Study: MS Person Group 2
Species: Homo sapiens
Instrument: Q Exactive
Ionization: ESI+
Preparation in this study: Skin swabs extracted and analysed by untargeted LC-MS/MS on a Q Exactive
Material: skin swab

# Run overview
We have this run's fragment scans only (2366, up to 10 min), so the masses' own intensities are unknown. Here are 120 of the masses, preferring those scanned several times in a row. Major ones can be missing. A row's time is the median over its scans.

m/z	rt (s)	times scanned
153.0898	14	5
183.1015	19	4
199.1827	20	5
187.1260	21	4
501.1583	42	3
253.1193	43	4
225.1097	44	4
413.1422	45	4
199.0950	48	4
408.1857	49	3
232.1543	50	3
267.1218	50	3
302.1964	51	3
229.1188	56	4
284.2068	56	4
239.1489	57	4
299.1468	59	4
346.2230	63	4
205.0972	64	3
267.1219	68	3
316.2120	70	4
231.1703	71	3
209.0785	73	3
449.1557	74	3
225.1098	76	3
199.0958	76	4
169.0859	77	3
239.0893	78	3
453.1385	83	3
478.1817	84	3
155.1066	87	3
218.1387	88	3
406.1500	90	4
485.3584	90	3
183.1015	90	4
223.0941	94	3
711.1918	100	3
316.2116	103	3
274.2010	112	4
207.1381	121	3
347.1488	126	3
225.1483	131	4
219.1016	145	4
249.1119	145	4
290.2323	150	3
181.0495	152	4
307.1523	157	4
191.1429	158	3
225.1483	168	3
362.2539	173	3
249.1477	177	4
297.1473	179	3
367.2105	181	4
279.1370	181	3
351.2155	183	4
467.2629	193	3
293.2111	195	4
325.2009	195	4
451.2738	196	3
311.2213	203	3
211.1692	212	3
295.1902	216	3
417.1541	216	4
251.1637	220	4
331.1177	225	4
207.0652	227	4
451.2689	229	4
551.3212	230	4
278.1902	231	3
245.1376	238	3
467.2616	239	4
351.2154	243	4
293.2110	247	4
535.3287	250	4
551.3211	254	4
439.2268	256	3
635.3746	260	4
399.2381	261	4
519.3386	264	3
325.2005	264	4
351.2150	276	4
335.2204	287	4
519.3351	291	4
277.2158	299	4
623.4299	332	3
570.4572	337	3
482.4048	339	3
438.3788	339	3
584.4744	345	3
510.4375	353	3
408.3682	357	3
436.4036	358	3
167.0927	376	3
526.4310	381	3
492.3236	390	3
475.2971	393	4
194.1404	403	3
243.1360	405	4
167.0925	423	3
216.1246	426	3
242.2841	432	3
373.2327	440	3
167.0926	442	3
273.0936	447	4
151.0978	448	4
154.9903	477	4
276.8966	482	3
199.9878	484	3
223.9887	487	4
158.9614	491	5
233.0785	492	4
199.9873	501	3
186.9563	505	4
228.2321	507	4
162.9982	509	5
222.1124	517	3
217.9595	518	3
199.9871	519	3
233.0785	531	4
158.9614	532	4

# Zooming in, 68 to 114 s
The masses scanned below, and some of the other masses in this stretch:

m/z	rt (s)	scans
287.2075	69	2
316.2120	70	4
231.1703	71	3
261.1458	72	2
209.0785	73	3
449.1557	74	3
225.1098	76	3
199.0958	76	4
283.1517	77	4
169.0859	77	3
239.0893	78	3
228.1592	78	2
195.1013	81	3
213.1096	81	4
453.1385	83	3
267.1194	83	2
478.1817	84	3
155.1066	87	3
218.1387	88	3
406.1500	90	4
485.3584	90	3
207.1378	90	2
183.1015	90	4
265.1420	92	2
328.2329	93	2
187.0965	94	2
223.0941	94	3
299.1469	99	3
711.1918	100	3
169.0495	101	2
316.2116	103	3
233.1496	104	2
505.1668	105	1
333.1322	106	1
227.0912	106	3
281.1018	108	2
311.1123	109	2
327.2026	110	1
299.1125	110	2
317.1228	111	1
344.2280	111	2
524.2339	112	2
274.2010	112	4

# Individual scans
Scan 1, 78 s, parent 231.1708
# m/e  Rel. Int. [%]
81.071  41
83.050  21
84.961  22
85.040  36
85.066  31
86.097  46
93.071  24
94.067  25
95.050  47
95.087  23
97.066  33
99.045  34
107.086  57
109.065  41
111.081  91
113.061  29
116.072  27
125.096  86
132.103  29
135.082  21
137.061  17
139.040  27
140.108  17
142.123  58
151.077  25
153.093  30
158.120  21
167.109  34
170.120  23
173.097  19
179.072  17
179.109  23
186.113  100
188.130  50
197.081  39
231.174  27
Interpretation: Ion formula C11H23N2O3+; adduct and structure open. This scan alone may not settle the call.

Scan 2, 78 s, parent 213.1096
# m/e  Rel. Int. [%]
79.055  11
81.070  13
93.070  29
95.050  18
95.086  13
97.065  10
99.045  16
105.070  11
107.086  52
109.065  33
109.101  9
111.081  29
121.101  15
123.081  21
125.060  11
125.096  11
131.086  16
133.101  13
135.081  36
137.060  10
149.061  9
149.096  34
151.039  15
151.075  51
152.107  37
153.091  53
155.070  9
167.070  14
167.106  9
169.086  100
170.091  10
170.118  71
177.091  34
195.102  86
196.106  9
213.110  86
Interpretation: Best ion formula, uncertain: C9H18NaO4+. This spectrum alone may not be enough to confirm it.

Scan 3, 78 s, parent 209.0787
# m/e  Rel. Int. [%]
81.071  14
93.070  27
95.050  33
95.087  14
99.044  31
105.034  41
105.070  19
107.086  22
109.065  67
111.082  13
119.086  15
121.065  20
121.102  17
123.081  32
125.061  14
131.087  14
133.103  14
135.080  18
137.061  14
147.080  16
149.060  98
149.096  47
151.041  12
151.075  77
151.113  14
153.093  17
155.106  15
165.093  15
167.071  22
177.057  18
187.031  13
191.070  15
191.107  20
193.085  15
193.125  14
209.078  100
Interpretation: Fragments with one fitting formula: 167.071 C9H11O3+, 109.065 C7H9O+, 107.086 C8H11+, 99.044 C5H7O2+, 95.050 C6H7O+, 93.070 C7H9+. Tentative formulas, best first: C9H14NaO4+, score 0.14.

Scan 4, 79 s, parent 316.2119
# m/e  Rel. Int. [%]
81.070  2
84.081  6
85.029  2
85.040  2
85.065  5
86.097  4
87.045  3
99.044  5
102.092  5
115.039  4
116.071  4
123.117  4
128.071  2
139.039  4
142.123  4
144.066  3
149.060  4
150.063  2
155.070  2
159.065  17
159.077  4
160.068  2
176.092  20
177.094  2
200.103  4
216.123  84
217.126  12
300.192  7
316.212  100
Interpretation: Tentatively COC(=O)CCC(=O)OCCN1C(C)(C)CC(O)CC1(C)C (C16H29NO5, [M+H]+).
Ranked candidates for C16H29NO5 [M+H]+:
- COC(=O)CCC(=O)OCCN1C(C)(C)CC(O)CC1(C)C 0.63
- C=C(CC(=O)OC)OOCCN1C(C)(C)CC(O)CC1(C)C 0.06
- COC(=O)CCC(=O)OCCN1C(C)(C)CCC(O)C1(C)C 0.03
- something else 0.28
Peak formulas, by exact mass:
- 84.081 = C5H10N+
- 85.065 = C5H9O+
- 86.097 = C5H12N+
- 99.044 = C5H7O2+
- 102.092 = C5H12NO+
- 115.039 = C5H7O3+
- 116.071 = C5H10NO2+
- 123.117 = C9H15+
- 139.039 = C7H7O3+
- 142.123 = C8H16NO+
- 149.060 = C9H9O2+
- 159.065 = C7H11O4+
- 176.092 = C7H14NO4+
- 216.123 = C10H18NO4+
- 316.212 = C16H30NO5+ (precursor)

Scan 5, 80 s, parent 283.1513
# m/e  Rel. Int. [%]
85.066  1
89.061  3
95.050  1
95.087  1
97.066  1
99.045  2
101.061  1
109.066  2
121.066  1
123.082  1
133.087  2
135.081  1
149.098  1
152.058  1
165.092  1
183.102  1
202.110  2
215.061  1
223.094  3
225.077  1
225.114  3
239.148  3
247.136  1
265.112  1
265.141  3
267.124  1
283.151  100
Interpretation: Best ion formula, uncertain: C13H24NaO5+. This spectrum alone may not be enough to confirm it.

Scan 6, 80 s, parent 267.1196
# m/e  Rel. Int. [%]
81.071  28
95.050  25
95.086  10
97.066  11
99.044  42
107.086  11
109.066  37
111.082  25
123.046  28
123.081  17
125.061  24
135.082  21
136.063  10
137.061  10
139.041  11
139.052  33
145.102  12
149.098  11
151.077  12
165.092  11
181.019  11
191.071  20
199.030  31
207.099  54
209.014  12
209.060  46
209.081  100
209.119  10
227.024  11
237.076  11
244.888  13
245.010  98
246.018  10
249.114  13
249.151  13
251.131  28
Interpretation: Neutral losses: C2H4O2 to 207.099. Fragments with one fitting formula: 99.044 C5H7O2+, 95.086 C7H11+.

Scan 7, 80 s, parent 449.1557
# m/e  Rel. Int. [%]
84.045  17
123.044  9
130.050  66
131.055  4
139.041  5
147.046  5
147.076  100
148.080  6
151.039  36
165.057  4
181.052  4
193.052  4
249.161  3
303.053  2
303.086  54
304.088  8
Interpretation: C21H25N2O9+; most likely C21H24N2O9 as [M+H]+. No structure assigned.
Ranked candidates for C21H24N2O9 [M+H]+:
- NC(=O)CCC(NCc1c(O)cc(O)c2c1OC(c1ccc(O)c(O)c1)C(O)C2)C(=O)O (in silico) 0.15
- something else 0.85
Peak formulas, by exact mass:
- 84.045 = C4H6NO+
- 123.044 = C7H7O2+
- 130.050 = C5H8NO3+
- 147.076 = C5H11N2O3+
- 151.039 = C8H7O3+
- 303.086 = C16H15O6+

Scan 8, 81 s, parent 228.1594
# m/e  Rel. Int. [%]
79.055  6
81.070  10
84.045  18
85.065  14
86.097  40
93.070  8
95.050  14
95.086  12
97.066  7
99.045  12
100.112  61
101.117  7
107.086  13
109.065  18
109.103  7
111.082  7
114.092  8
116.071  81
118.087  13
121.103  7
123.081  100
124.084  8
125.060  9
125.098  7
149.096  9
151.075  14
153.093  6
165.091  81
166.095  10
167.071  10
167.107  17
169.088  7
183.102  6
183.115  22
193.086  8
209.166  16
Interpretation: C12H22NO3+; most likely C12H21NO3 as [M+H]+. No structure assigned.
Peak formulas, by exact mass:
- 81.070 = C6H9+
- 84.045 = C4H6NO+
- 85.065 = C5H9O+
- 86.097 = C5H12N+
- 93.070 = C7H9+
- 95.050 = C6H7O+
- 95.086 = C7H11+
- 99.045 = C5H7O2+
- 100.112 = C6H14N+
- 107.086 = C8H11+
- 109.065 = C7H9O+
- 114.092 = C6H12NO+
- 116.071 = C5H10NO2+
- 118.087 = C5H12NO2+
- 125.060 = C7H9O2+
- 151.075 = C9H11O2+
- 165.091 = C10H13O2+
- 167.107 = C10H15O2+ (loss of C2H7NO)
- 183.102 = C10H15O3+ (loss of C2H7N)

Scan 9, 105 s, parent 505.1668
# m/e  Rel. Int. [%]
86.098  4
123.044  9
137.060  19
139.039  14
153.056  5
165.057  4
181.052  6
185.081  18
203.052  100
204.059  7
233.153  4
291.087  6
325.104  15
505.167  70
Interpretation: [M+Na]+ of C23H30O11. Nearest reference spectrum Hovetrichoside A, COc1cc(C(CO)C(OC2OC(CO)C(O)C(O)C2O)c2ccc(O)c(OC)c2)ccc1O; the fit is partial, so an isomer is as likely. (Stilbenes).
Peak formulas, by exact mass:
- 137.060 = C8H9O2+
- 203.052 = C6H12NaO6+
- 325.104 = C17H18NaO5+
- 505.167 = C23H30NaO11+ (precursor)

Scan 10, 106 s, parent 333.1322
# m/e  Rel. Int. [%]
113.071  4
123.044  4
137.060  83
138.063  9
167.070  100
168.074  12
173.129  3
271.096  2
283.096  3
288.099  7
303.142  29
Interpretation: Ion formula C18H21O6+; adduct and structure open.
Peak formulas, by exact mass:
- 137.060 = C8H9O2+
- 167.070 = C9H11O3+

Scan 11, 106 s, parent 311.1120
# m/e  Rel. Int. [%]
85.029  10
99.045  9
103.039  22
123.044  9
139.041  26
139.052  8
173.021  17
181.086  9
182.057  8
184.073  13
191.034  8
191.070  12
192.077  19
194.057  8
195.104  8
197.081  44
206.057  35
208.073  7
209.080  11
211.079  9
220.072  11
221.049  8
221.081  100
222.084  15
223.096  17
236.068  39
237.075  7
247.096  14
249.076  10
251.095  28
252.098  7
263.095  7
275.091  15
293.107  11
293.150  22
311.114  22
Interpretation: Ion formula C15H19O7+; adduct and structure open.
Peak formulas, by exact mass:
- 85.029 = C4H5O2+
- 99.045 = C5H7O2+
- 103.039 = C4H7O3+
- 123.044 = C7H7O2+
- 181.086 = C10H13O3+
- 191.034 = C10H7O4+
- 191.070 = C11H11O3+
- 192.077 = C11H12O3+•
- 197.081 = C10H13O4+
- 206.057 = C11H10O4+•
- 209.080 = C11H13O4+
- 220.072 = C12H12O4+•
- 221.081 = C12H13O4+ (loss of C3H6O3)
- 223.096 = C12H15O4+ (loss of C3H4O3)
- 236.068 = C12H12O5+•
- 237.075 = C12H13O5+ (loss of C3H6O2)
- 247.096 = C14H15O4+ (loss of CH2O2 + H2O)
- 249.076 = C13H13O5+ (loss of C2H6O2)
- 275.091 = C15H15O5+ (loss of 2 H2O)
- 311.114 = C15H19O7+ (precursor)

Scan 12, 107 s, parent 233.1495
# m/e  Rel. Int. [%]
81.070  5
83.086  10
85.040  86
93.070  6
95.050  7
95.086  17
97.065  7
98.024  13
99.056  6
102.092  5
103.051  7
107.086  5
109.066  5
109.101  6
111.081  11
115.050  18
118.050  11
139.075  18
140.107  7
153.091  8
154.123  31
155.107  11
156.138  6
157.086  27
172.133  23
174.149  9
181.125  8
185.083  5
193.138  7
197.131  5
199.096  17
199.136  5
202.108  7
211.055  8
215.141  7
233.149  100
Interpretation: Ion formula C10H21N2O4+; adduct and structure open.
Peak formulas, by exact mass:
- 81.070 = C6H9+
- 83.086 = C6H11+
- 85.040 = C3H5N2O+
- 93.070 = C7H9+
- 95.050 = C6H7O+
- 95.086 = C7H11+
- 97.065 = C6H9O+
- 98.024 = C4H4NO2+
- 99.056 = C4H7N2O+
- 102.092 = C5H12NO+
- 103.051 = C3H7N2O2+
- 107.086 = C8H11+
- 109.101 = C8H13+
- 111.081 = C7H11O+
- 115.050 = C4H7N2O2+
- 118.050 = C4H8NO3+
- 139.075 = C8H11O2+
- 140.107 = C8H14NO+ (loss of C2H7NO3)
- 153.091 = C9H13O2+
- 154.123 = C9H16NO+ (loss of CH5NO3)
- 155.107 = C9H15O2+ (loss of CH6N2O2)
- 156.138 = C9H18NO+ (loss of CH3NO3)
- 157.086 = C8H13O3+ (loss of C2H8N2O)
- 172.133 = C9H18NO2+ (loss of CH3NO2)
- 174.149 = C9H20NO2+ (loss of CHNO2)
- 202.108 = C9H16NO4+ (loss of CH5N)
- 233.149 = C10H21N2O4+ (precursor)

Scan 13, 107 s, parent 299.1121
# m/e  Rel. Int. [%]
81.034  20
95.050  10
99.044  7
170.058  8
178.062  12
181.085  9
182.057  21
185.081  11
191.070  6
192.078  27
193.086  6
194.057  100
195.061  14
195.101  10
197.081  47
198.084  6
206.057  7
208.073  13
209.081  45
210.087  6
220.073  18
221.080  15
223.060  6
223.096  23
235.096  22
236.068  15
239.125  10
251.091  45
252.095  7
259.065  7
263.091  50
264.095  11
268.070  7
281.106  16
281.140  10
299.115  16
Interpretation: Ion formula C14H19O7+; adduct and structure open.
Peak formulas, by exact mass:
- 81.034 = C5H5O+
- 95.050 = C6H7O+
- 99.044 = C5H7O2+
- 178.062 = C10H10O3+•
- 181.085 = C10H13O3+
- 182.057 = C9H10O4+•
- 185.081 = C9H13O4+
- 191.070 = C11H11O3+
- 192.078 = C11H12O3+•
- 193.086 = C11H13O3+
- 194.057 = C10H10O4+•
- 195.101 = C11H15O3+
- 197.081 = C10H13O4+
- 208.073 = C11H12O4+•
- 209.081 = C11H13O4+ (loss of C3H6O3)
- 220.073 = C12H12O4+•
- 221.080 = C12H13O4+ (loss of C2H6O3)
- 223.060 = C11H11O5+ (loss of C3H8O2)
- 223.096 = C12H15O4+ (loss of C2H4O3)
- 235.096 = C13H15O4+ (loss of CH2O2 + H2O)
- 236.068 = C12H12O5+•
- 251.091 = C13H15O5+ (loss of CH4O2)
- 263.091 = C14H15O5+ (loss of 2 H2O)
- 299.115 = C14H19O7+ (precursor)

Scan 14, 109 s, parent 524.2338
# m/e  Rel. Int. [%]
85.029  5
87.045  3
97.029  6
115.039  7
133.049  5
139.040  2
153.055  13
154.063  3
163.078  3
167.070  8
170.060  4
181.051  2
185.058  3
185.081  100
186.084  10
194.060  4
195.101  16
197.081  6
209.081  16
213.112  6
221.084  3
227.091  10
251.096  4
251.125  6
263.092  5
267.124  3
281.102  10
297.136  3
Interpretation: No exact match. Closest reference: Kelampayoside A, COc1cc(OC2OC(COC3OCC(O)(CO)C3O)C(O)C(O)C2O)cc(OC)c1OC ([M+NH4]+ 496.2025), shifted by +28.0313 (+C2H4). That gives C22H34O13 ([M+NH4]+). The scaffold is a hypothesis.
Peak formulas, by exact mass:
- 85.029 = C4H5O2+
- 97.029 = C5H5O2+
- 115.039 = C5H7O3+
- 133.049 = C5H9O4+
- 153.055 = C8H9O3+
- 167.070 = C9H11O3+
- 170.060 = C11H8NO+
- 185.081 = C9H13O4+
- 194.060 = C13H8NO+
- 195.101 = C11H15O3+
- 197.081 = C10H13O4+
- 209.081 = C11H13O4+
- 213.112 = C11H17O4+
- 227.091 = C11H15O5+
- 263.092 = C14H15O5+
- 281.102 = C14H17O6+

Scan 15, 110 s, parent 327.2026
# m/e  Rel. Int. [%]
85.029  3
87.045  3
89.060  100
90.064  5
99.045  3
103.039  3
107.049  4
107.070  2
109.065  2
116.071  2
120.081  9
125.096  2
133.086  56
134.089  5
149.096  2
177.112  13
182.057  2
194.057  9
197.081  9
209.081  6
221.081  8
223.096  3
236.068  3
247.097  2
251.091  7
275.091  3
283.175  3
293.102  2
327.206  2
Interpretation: [M+H]+ of C14H30O8: heptaethylene glycol, OCCOCCOCCOCCOCCOCCOCCO. Class: Organooxygen compounds.
Ranked candidates for C14H30O8 [M+H]+:
- heptaethylene glycol, OCCOCCOCCOCCOCCOCCOCCO 0.90
- something else 0.10
Peak formulas, by exact mass:
- 89.060 = C4H9O2+
- 133.086 = C6H13O3+
- 177.112 = C8H17O4+

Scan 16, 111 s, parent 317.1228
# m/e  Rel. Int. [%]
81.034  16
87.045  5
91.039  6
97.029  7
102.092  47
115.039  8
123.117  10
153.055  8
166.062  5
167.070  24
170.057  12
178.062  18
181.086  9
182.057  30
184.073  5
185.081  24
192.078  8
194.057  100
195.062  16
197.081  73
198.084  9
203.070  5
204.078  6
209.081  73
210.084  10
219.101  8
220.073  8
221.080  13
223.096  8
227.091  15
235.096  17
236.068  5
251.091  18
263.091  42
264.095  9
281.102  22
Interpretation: C14H21O8+; most likely C14H20O8 as [M+H]+. No structure assigned.
Peak formulas, by exact mass:
- 81.034 = C5H5O+
- 87.045 = C4H7O2+
- 91.039 = C3H7O3+
- 97.029 = C5H5O2+
- 115.039 = C5H7O3+
- 123.117 = C9H15+
- 153.055 = C8H9O3+
- 167.070 = C9H11O3+
- 170.057 = C8H10O4+•
- 178.062 = C10H10O3+•
- 181.086 = C10H13O3+
- 182.057 = C9H10O4+•
- 185.081 = C9H13O4+
- 194.057 = C10H10O4+•
- 197.081 = C10H13O4+
- 203.070 = C12H11O3+
- 209.081 = C11H13O4+
- 219.101 = C13H15O3+
- 221.080 = C12H13O4+
- 223.096 = C12H15O4+ (loss of C2H6O4)
- 227.091 = C11H15O5+ (loss of C3H6O3)
- 235.096 = C13H15O4+
- 251.091 = C13H15O5+
- 263.091 = C14H15O5+ (loss of 3 H2O)
- 281.102 = C14H17O6+ (loss of 2 H2O)

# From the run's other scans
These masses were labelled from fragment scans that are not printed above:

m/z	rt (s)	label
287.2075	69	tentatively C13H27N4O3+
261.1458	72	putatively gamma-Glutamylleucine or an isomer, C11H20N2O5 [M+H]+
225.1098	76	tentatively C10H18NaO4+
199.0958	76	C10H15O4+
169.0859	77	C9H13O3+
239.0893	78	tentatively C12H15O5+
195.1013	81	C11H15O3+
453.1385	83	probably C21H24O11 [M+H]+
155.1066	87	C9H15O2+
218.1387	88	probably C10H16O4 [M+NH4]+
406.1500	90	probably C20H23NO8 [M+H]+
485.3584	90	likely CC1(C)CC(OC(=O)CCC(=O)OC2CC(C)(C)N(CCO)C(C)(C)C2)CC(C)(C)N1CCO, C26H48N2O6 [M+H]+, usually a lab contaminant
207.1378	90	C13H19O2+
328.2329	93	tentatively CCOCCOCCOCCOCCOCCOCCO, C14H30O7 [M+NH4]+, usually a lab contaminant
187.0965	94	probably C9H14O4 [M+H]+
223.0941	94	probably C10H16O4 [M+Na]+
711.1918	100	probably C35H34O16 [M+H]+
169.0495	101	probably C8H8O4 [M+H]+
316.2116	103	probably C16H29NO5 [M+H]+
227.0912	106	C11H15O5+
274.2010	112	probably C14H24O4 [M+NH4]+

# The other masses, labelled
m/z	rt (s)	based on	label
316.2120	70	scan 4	tentatively COC(=O)CCC(=O)OCCN1C(C)(C)CC(O)CC1(C)C, C16H29NO5 [M+H]+, usually a lab contaminant
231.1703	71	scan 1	probably C11H23N2O3+
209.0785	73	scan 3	unknown
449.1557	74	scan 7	probably C21H24N2O9 [M+H]+
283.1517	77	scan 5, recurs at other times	tentatively C13H24NaO5+ (perhaps background, or a peak's tail)
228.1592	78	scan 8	probably C12H21NO3 [M+H]+
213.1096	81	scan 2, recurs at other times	tentatively C9H18NaO4+ (perhaps background, or a peak's tail)
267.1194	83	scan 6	unknown
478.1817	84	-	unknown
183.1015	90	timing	probably [M+H-H2O]+ of the molecule that gives 218.1387 (C10H16O4)
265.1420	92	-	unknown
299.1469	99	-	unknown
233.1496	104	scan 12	C10H21N2O4+
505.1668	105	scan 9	tentatively Hovetrichoside A or an isomer, C23H30O11 [M+Na]+
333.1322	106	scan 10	C18H21O6+
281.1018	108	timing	probably [M+H-2H2O]+ of the molecule that gives 317.1228 (C14H20O8)
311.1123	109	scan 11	C15H19O7+
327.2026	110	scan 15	heptaethylene glycol, C14H30O8 [M+H]+, usually a lab contaminant
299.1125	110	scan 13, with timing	probably [M+H-H2O]+ of the molecule that gives 317.1228 (C14H20O8)
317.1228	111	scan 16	probably C14H20O8 [M+H]+
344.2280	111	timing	probably [M+NH4]+ of the molecule that gives 327.2026 (heptaethylene glycol), usually a lab contaminant
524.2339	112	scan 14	probably C22H34O13 [M+NH4]+

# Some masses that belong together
- At 88 s, 2 masses probably come from one molecule, C10H16O4: 218.1387 [M+NH4]+ and 183.1015 [M+H-H2O]+.
- At 110 s, 2 masses probably come from one molecule, heptaethylene glycol (C14H30O8), usually a lab contaminant: 327.2026 [M+H]+ and 344.2280 [M+NH4]+.
- At 111 s, 3 masses probably come from one molecule, C14H20O8: 317.1228 [M+H]+, 299.1125 [M+H-H2O]+ and 281.1018 [M+H-2H2O]+.